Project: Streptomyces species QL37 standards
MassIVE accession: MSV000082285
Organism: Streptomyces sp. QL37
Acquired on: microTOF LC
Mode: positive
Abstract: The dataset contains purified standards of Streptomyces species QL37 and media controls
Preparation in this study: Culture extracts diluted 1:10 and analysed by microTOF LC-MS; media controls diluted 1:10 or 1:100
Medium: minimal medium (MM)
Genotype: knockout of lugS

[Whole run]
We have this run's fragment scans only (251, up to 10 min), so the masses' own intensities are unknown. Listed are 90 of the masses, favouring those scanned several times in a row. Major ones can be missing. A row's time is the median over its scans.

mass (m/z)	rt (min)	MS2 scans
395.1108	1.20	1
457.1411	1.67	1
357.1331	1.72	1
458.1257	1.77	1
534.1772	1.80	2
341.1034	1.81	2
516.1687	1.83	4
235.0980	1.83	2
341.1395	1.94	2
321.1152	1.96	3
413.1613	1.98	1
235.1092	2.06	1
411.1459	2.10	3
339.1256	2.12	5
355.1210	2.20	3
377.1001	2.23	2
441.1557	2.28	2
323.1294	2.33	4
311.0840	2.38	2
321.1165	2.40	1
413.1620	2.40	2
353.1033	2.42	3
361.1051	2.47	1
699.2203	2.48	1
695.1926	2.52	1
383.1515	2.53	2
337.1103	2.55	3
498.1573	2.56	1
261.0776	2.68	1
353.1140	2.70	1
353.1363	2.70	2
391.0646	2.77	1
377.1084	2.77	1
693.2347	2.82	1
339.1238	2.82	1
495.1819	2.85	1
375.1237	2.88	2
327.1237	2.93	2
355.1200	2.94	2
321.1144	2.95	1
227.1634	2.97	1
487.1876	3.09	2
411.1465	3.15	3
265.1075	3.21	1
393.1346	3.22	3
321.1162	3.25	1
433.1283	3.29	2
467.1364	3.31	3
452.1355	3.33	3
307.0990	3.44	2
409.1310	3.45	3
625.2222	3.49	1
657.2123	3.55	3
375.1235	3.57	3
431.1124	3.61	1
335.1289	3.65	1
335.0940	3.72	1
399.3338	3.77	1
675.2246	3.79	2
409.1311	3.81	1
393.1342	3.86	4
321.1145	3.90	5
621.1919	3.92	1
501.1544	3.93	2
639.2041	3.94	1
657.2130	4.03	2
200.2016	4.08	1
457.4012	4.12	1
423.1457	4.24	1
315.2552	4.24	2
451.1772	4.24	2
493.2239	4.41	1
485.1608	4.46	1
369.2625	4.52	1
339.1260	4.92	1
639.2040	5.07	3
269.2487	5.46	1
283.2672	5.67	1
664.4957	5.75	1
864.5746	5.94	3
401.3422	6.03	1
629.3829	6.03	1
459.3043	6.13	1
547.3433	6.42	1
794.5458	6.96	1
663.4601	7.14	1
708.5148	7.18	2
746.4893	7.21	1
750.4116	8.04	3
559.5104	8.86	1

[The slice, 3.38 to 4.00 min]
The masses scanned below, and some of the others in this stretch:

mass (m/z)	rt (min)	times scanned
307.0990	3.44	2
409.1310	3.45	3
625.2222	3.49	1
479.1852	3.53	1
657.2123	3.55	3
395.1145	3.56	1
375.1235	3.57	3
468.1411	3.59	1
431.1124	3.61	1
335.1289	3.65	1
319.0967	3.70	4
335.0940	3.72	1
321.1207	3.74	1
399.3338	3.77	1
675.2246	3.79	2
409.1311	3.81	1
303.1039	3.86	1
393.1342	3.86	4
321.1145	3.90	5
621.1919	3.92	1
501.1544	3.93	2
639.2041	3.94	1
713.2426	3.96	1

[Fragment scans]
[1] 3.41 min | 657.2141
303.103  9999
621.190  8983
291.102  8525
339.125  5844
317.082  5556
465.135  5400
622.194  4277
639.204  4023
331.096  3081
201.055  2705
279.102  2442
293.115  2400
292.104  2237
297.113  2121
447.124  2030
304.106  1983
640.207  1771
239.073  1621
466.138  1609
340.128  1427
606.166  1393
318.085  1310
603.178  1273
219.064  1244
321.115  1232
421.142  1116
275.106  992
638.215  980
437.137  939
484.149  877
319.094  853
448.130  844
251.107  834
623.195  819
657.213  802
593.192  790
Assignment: Losses from the precursor: H2O to 639.204, 2 H2O to 621.190, 3 H2O to 603.178. Candidate ion formulas, none certain: C40H33O9+, score 0.58; C28H37N2O16+, score 0.20; C35H33N2O11+, score 0.08. If right, neutral C40H32O9, [M+H]+. Under C40H33O9+: peaks explained: 639.204 C40H31O8+, 621.190 C40H29O7+, 603.178 C40H27O6+, 593.192 C39H29O6+, 465.135 C29H21O6+, 447.124 C29H19O5+, 437.137 C28H21O5+, 421.142 C28H21O4+, 339.125 C20H19O5+, 331.096 C21H15O4+, 319.094 C20H15O4+, 317.082 C20H13O4+, 303.103 C20H15O3+, 297.113 C18H17O4+, 293.115 C19H17O3+, 279.102 C18H15O3+, 275.106 C19H15O2+, 251.107 C17H15O2+, 239.073 C15H11O3+, 219.064 C12H11O4+, 201.055 C12H9O3+.

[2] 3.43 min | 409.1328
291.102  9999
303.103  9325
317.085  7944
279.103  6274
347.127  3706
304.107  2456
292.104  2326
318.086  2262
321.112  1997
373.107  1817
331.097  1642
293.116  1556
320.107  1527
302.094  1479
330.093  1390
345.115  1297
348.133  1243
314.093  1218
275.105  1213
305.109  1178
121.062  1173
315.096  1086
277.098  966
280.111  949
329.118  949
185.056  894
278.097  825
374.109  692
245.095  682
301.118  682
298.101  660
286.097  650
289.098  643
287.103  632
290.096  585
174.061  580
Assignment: Composition C23H21O7+; not identified further. (p = 0.94).
Fragment ions: 245.095: C18H13O+ | 275.105: C19H15O2+ | 277.098: C22H13+ | 279.103: C18H15O3+ | 293.116: C19H17O3+ | 303.103: C20H15O3+ | 321.112: C20H17O4+ (loss of C3H4O3) | 329.118: C22H17O3+ (loss of CH4O4) | 331.097: C21H15O4+ (loss of C2H6O3) | 345.115: C22H17O4+ (loss of CH2O2 + H2O) | 347.127: C22H19O4+ (loss of CH2O3) | 373.107: C23H17O5+ (loss of 2 H2O)

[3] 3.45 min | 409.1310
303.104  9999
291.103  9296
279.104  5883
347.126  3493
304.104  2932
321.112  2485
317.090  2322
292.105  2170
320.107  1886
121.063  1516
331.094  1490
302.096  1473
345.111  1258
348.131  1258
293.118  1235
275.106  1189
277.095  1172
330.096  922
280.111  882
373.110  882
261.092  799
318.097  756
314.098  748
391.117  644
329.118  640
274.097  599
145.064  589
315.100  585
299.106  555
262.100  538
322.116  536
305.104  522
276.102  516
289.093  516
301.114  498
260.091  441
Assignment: Composition C23H21O7+; not identified further. (p = 0.94).
Fragment ions: 145.064: C10H9O+ | 261.092: C18H13O2+ | 275.106: C19H15O2+ | 279.104: C18H15O3+ | 293.118: C19H17O3+ | 299.106: C21H15O2+ | 303.104: C20H15O3+ | 305.104: C16H17O6+ | 315.100: C21H15O3+ (loss of C2H6O4) | 321.112: C20H17O4+ (loss of C3H4O3) | 329.118: C22H17O3+ (loss of CH4O4) | 331.094: C21H15O4+ (loss of C2H6O3) | 345.111: C22H17O4+ (loss of CH2O2 + H2O) | 347.126: C22H19O4+ (loss of CH2O3) | 373.110: C23H17O5+ (loss of 2 H2O) | 391.117: C23H19O6+ (loss of H2O)

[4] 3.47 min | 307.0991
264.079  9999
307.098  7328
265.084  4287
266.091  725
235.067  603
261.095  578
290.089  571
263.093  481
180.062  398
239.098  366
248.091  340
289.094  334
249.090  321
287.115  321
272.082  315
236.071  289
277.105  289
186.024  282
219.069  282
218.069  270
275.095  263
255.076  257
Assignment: Unassigned.

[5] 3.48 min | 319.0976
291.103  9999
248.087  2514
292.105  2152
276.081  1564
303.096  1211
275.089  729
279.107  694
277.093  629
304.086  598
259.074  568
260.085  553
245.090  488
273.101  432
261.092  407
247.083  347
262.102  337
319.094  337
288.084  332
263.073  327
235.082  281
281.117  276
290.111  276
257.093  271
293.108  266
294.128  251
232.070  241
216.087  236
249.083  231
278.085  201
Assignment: C20H15O4+; most likely C20H14O4 as [M+H]+. No structure assigned. A better scan would help confirm this. (p = 0.77).
Fragment ions: 259.074: C18H11O2+ (loss of C2H4O2) | 261.092: C18H13O2+ (loss of C2H2O2) | 319.094: C20H15O4+ (precursor)

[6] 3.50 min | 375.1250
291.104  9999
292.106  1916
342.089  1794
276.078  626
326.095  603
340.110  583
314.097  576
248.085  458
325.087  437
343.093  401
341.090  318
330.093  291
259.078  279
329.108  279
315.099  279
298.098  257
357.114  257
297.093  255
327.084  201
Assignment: Not annotated.

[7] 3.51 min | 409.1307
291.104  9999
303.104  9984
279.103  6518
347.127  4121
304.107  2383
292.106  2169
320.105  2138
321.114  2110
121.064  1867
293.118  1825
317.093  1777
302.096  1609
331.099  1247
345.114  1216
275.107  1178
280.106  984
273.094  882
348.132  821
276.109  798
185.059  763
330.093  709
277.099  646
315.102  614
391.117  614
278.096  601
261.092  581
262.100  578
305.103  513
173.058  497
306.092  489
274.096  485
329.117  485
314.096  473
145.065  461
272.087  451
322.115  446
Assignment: Composition C23H21O7+; not identified further. (p = 0.94).
Fragment ions: 121.064: C8H9O+ | 145.065: C10H9O+ | 173.058: C11H9O2+ | 185.059: C12H9O2+ | 261.092: C18H13O2+ | 275.107: C19H15O2+ | 277.099: C22H13+ | 279.103: C18H15O3+ | 293.118: C19H17O3+ | 303.104: C20H15O3+ | 305.103: C16H17O6+ | 315.102: C21H15O3+ (loss of C2H6O4) | 321.114: C20H17O4+ (loss of C3H4O3) | 329.117: C22H17O3+ (loss of CH4O4) | 331.099: C21H15O4+ (loss of C2H6O3) | 345.114: C22H17O4+ (loss of CH2O2 + H2O) | 347.127: C22H19O4+ (loss of CH2O3) | 391.117: C23H19O6+ (loss of H2O)

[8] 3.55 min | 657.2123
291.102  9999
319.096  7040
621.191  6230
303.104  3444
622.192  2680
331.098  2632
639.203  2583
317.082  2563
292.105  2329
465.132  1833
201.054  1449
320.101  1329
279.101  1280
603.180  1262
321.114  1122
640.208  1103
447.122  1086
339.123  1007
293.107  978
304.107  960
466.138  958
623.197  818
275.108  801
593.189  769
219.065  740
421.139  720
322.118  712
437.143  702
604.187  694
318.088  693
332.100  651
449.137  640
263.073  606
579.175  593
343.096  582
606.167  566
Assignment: Losses from the precursor: H2O to 639.203, 2 H2O to 621.191, 3 H2O to 603.180. Candidate ion formulas, none certain: C33H38O12P+, score 0.30; C35H33N2O11+, score 0.25.

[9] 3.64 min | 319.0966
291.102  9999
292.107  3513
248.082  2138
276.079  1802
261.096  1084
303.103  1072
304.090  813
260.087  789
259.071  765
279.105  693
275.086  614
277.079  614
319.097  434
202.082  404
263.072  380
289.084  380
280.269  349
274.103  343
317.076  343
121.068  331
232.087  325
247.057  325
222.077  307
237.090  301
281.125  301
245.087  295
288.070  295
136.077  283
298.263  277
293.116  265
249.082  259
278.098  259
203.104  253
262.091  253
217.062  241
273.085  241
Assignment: Best ion formula, uncertain: C20H15O4+. A better scan would help confirm this. (p = 0.82)

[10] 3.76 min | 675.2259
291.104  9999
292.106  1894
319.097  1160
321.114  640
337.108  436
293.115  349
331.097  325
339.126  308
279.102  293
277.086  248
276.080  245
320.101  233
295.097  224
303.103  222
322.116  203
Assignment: Candidate ion formulas, none certain: C33H39O15+, score 0.15.

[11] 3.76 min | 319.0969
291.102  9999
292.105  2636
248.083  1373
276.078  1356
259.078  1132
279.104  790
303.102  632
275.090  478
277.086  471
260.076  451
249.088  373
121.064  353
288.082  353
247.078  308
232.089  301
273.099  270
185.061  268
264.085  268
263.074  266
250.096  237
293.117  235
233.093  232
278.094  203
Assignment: Composition C20H15O4+; not identified further. (p = 0.98).
Fragment ions: 259.078: C18H11O2+ (loss of C2H4O2) | 277.086: C18H13O3+ (loss of C2H2O)

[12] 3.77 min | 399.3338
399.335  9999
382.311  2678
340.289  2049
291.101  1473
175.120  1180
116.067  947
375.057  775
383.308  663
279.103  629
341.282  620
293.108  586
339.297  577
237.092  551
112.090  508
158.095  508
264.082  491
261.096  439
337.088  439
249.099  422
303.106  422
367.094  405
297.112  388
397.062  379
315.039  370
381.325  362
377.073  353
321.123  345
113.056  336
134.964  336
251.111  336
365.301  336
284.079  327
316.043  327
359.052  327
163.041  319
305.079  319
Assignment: Best ion formula, uncertain: C21H43N4O3+.

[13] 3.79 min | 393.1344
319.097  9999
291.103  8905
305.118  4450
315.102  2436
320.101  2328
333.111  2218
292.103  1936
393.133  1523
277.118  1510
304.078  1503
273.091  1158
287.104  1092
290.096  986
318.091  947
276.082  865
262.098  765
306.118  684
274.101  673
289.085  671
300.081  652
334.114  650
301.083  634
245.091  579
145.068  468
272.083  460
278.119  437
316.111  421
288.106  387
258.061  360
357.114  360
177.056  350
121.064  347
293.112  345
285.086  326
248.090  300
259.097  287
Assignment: Best ion formula, uncertain: C23H21O6+. (p = 0.77).
Fragment ions: 273.091: C19H13O2+ | 287.104: C20H15O2+ | 289.085: C19H13O3+ | 301.083: C20H13O3+ (loss of C3H8O3) | 305.118: C20H17O3+ (loss of C3H4O3) | 315.102: C21H15O3+ (loss of C2H6O3) | 319.097: C20H15O4+ (loss of C3H6O2) | 333.111: C21H17O4+ (loss of C2H4O2) | 393.133: C23H21O6+ (precursor)

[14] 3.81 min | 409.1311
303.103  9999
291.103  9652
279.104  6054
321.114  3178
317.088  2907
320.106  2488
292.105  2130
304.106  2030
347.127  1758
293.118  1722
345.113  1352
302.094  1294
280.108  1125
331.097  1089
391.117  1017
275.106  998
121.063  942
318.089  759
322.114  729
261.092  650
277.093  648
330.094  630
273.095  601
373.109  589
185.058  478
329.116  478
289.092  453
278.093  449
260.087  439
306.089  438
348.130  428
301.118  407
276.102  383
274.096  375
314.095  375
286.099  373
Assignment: Composition C23H21O7+; not identified further. (p = 0.94).
Fragment ions: 121.063: C8H9O+ | 185.058: C12H9O2+ | 261.092: C18H13O2+ | 275.106: C19H15O2+ | 279.104: C18H15O3+ | 293.118: C19H17O3+ | 303.103: C20H15O3+ | 321.114: C20H17O4+ (loss of C3H4O3) | 329.116: C22H17O3+ (loss of CH4O4) | 331.097: C21H15O4+ (loss of C2H6O3) | 345.113: C22H17O4+ (loss of CH2O2 + H2O) | 347.127: C22H19O4+ (loss of CH2O3) | 373.109: C23H17O5+ (loss of 2 H2O) | 391.117: C23H19O6+ (loss of H2O)

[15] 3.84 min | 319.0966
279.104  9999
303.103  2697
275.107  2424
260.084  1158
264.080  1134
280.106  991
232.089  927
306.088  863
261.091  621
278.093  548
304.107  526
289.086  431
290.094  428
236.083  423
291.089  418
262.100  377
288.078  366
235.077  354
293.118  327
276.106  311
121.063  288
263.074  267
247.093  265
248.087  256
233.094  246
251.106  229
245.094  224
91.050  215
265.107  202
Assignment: Composition C20H15O4+; not identified further. A better scan would help confirm this. (p = 0.94).
Fragment ions: 261.091: C18H13O2+ (loss of C2H2O2) | 275.107: C19H15O2+ (loss of CO2) | 289.086: C19H13O3+ (loss of CH2O)

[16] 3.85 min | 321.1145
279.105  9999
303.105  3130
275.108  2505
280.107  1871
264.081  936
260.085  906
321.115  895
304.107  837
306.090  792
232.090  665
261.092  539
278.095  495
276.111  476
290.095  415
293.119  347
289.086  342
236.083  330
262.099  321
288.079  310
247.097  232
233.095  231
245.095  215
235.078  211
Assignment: Best ion formula, uncertain: C20H17O4+. Much of the strong signal is not assigned to this ion.

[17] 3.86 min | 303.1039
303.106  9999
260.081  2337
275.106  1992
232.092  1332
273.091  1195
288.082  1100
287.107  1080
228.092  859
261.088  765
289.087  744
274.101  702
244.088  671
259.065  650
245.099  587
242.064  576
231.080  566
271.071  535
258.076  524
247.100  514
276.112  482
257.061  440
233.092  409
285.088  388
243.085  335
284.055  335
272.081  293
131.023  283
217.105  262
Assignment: Losses from the precursor: CO to 275.106, CH2O to 273.091, C2H6O to 257.061.

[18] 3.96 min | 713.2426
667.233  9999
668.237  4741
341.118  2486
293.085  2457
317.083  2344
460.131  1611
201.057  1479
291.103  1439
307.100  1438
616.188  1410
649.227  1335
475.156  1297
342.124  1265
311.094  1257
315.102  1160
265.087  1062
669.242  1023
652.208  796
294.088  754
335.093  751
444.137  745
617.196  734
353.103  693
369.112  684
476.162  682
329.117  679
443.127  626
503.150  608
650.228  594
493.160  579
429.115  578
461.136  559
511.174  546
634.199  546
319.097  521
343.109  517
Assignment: Losses from the precursor: CH2O2 to 667.233, CH2O2 + H2O to 649.227. Candidate ion formulas, none certain: C31H41N2O17+, score 0.29.

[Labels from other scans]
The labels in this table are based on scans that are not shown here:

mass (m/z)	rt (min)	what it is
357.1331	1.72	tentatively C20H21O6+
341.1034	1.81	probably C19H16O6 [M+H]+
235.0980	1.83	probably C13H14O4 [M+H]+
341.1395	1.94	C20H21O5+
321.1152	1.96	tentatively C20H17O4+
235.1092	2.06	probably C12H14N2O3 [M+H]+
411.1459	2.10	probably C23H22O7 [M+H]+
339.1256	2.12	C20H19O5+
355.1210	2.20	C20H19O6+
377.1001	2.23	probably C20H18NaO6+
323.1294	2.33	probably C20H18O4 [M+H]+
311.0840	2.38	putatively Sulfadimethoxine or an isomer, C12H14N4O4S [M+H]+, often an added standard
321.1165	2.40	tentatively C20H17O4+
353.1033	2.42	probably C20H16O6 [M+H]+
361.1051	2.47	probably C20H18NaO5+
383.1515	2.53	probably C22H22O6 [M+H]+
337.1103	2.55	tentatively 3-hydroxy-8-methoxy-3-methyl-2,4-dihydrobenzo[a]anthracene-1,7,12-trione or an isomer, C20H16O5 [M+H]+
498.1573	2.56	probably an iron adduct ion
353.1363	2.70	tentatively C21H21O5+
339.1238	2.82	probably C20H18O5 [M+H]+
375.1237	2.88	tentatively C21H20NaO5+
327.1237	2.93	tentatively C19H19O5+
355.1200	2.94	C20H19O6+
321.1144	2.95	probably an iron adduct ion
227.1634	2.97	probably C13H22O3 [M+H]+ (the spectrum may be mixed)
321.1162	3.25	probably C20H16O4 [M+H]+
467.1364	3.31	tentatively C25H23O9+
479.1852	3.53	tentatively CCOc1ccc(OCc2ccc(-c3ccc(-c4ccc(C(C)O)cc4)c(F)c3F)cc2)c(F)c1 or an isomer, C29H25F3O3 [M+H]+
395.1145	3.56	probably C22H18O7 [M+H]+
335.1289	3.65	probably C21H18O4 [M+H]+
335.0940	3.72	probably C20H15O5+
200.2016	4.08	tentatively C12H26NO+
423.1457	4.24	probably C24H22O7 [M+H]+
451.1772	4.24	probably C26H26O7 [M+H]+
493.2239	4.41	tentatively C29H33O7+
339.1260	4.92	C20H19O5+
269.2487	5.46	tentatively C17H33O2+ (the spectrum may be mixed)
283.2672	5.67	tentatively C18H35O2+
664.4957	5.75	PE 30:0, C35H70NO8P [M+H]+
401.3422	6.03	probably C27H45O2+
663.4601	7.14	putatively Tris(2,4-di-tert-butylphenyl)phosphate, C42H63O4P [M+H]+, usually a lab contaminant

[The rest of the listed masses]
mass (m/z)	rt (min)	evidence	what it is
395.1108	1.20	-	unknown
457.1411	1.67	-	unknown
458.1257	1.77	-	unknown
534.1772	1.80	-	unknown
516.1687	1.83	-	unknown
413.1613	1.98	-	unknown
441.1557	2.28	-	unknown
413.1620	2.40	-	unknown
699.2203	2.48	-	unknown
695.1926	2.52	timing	probably [2M+Na]+ of the molecule that gives 337.1103 (C20H16O5)
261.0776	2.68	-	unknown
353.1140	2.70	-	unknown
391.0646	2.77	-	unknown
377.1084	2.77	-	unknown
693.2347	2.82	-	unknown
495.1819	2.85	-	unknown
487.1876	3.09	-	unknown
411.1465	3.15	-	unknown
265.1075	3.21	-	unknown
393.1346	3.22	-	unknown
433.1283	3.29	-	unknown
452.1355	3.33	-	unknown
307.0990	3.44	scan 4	unknown
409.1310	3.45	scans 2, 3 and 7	C23H21O7+
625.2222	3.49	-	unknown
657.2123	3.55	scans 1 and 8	unknown
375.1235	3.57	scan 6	unknown
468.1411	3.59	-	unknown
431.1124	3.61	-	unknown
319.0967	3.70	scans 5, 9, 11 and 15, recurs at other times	probably C20H14O4 [M+H]+ (perhaps background, or a peak's tail)
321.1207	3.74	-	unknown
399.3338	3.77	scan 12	tentatively C21H43N4O3+
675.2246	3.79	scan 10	unknown
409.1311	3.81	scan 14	C23H21O7+
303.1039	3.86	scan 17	unknown
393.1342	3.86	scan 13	tentatively C23H21O6+
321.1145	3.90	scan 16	tentatively C20H17O4+ (the spectrum may be mixed)
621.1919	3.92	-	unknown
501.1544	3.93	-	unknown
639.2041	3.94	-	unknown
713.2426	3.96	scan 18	unknown
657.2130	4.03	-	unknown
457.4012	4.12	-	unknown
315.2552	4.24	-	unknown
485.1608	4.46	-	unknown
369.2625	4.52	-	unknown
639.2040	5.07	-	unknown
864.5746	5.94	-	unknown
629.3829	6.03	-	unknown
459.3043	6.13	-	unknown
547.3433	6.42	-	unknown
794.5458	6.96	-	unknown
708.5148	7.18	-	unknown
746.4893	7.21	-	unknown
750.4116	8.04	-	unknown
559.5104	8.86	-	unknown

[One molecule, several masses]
- At 2.55 min, 2 masses probably come from one molecule, tentatively 3-hydroxy-8-methoxy-3-methyl-2,4-dihydrobenzo[a]anthracene-1,7,12-trione or an isomer (C20H16O5): 337.1103 [M+H]+ and 695.1926 [2M+Na]+.